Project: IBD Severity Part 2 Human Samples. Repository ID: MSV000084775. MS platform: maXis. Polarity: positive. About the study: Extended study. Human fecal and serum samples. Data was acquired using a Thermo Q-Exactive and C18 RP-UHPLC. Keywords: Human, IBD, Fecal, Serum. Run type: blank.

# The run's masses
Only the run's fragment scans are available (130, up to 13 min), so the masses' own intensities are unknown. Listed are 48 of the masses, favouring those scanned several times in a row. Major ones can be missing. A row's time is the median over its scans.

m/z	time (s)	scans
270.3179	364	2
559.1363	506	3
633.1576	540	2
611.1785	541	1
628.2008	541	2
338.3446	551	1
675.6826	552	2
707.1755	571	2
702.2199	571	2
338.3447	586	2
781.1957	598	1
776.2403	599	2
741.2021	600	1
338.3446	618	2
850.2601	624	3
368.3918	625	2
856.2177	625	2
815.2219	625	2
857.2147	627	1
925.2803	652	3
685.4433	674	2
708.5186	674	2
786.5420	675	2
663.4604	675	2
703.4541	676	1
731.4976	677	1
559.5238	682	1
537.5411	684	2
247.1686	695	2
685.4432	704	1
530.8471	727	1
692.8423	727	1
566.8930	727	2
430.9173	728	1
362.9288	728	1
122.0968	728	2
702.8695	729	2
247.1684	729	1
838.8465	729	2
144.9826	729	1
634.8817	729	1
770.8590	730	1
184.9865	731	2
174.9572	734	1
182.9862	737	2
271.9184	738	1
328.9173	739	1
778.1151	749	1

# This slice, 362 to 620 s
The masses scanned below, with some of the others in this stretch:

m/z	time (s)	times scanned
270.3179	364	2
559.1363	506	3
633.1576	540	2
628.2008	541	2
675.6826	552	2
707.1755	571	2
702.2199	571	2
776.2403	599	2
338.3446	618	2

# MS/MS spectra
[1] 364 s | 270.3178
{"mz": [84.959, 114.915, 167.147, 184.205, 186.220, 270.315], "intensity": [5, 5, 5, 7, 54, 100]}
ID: Composition C18H40N+; not identified further. Estimated probability 0.91. Class: Organonitrogen compounds.
Possible structures (probability): N-(3-methylpentan-2-yl)dodecan-1-amine, CCCCCCCCCCCCNC(C)C(C)CC as [M+H]+, p=0.04; N,N-dihexylhexan-1-amine, CCCCCCN(CCCCCC)CCCCCC as [M+H]+, p=0.03; decyl-hexyl-dimethylazanium, CCCCCCCCCC[N+](C)(C)CCCCCC as [M]+, p=0.03; something else, p=0.90
Peaks: m/z 270.315 C18H40N+ (precursor); m/z 186.220 C12H28N+ loss of C6H12; m/z 184.205 C12H26N+ loss of C6H14

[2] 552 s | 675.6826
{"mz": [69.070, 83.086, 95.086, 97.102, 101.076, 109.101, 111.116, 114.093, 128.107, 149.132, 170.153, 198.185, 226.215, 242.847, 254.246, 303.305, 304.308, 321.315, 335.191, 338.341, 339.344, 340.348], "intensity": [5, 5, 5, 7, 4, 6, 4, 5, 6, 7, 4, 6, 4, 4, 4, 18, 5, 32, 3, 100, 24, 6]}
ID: Composition C44H87N2O2+; not identified further. Estimated probability 0.99. Class: Fatty Acyls.
Peaks: m/z 338.341 C22H44NO+; m/z 321.315 C22H41O+; m/z 303.305 C22H39+; m/z 254.246 C16H32NO+; m/z 226.215 C14H28NO+; m/z 198.185 C12H24NO+; m/z 170.153 C10H20NO+; m/z 149.132 C11H17+; m/z 128.107 C7H14NO+; m/z 111.116 C8H15+; m/z 109.101 C8H13+; m/z 97.102 C7H13+; m/z 95.086 C7H11+; m/z 83.086 C6H11+; m/z 69.070 C5H9+

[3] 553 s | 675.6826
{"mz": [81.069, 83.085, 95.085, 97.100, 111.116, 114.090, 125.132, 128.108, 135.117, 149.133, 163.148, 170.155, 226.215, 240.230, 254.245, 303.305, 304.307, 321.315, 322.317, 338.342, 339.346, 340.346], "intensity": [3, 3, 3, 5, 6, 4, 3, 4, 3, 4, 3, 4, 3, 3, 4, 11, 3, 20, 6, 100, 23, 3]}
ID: Composition C44H87N2O2+; not identified further. Estimated probability 0.97.
Peaks: m/z 338.342 C22H44NO+; m/z 321.315 C22H41O+; m/z 303.305 C22H39+; m/z 114.090 C6H12NO+; m/z 111.116 C8H15+; m/z 97.100 C7H13+

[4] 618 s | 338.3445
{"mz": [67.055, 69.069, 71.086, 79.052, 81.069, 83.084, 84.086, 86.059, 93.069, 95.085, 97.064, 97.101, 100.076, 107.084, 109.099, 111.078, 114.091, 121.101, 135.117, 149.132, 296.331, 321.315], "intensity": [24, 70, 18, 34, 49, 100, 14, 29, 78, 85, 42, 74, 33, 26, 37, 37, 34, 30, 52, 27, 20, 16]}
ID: Ion C22H44NO+, likely [M+H]+ of C22H43NO; structure open. Estimated probability 0.91.
Peaks: m/z 321.315 C22H41O+ loss of NH3; m/z 296.331 C20H42N+ loss of C2H2O; m/z 149.132 C11H17+; m/z 135.117 C10H15+; m/z 121.101 C9H13+; m/z 114.091 C6H12NO+; m/z 111.078 C7H11O+; m/z 109.099 C8H13+; m/z 107.084 C8H11+; m/z 100.076 C5H10NO+; m/z 97.101 C7H13+; m/z 97.064 C6H9O+; m/z 95.085 C7H11+; m/z 93.069 C7H9+; m/z 86.059 C4H8NO+; m/z 83.084 C6H11+; m/z 81.069 C6H9+; m/z 79.052 C6H7+; m/z 71.086 C5H11+; m/z 69.069 C5H9+; m/z 67.055 C5H7+

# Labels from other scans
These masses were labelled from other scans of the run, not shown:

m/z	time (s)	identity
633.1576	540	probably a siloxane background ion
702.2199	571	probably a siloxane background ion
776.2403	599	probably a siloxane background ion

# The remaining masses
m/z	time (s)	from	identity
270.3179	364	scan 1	C18H40N+
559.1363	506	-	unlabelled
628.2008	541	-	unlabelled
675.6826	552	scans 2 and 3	C44H87N2O2+
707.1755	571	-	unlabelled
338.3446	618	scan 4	probably C22H43NO [M+H]+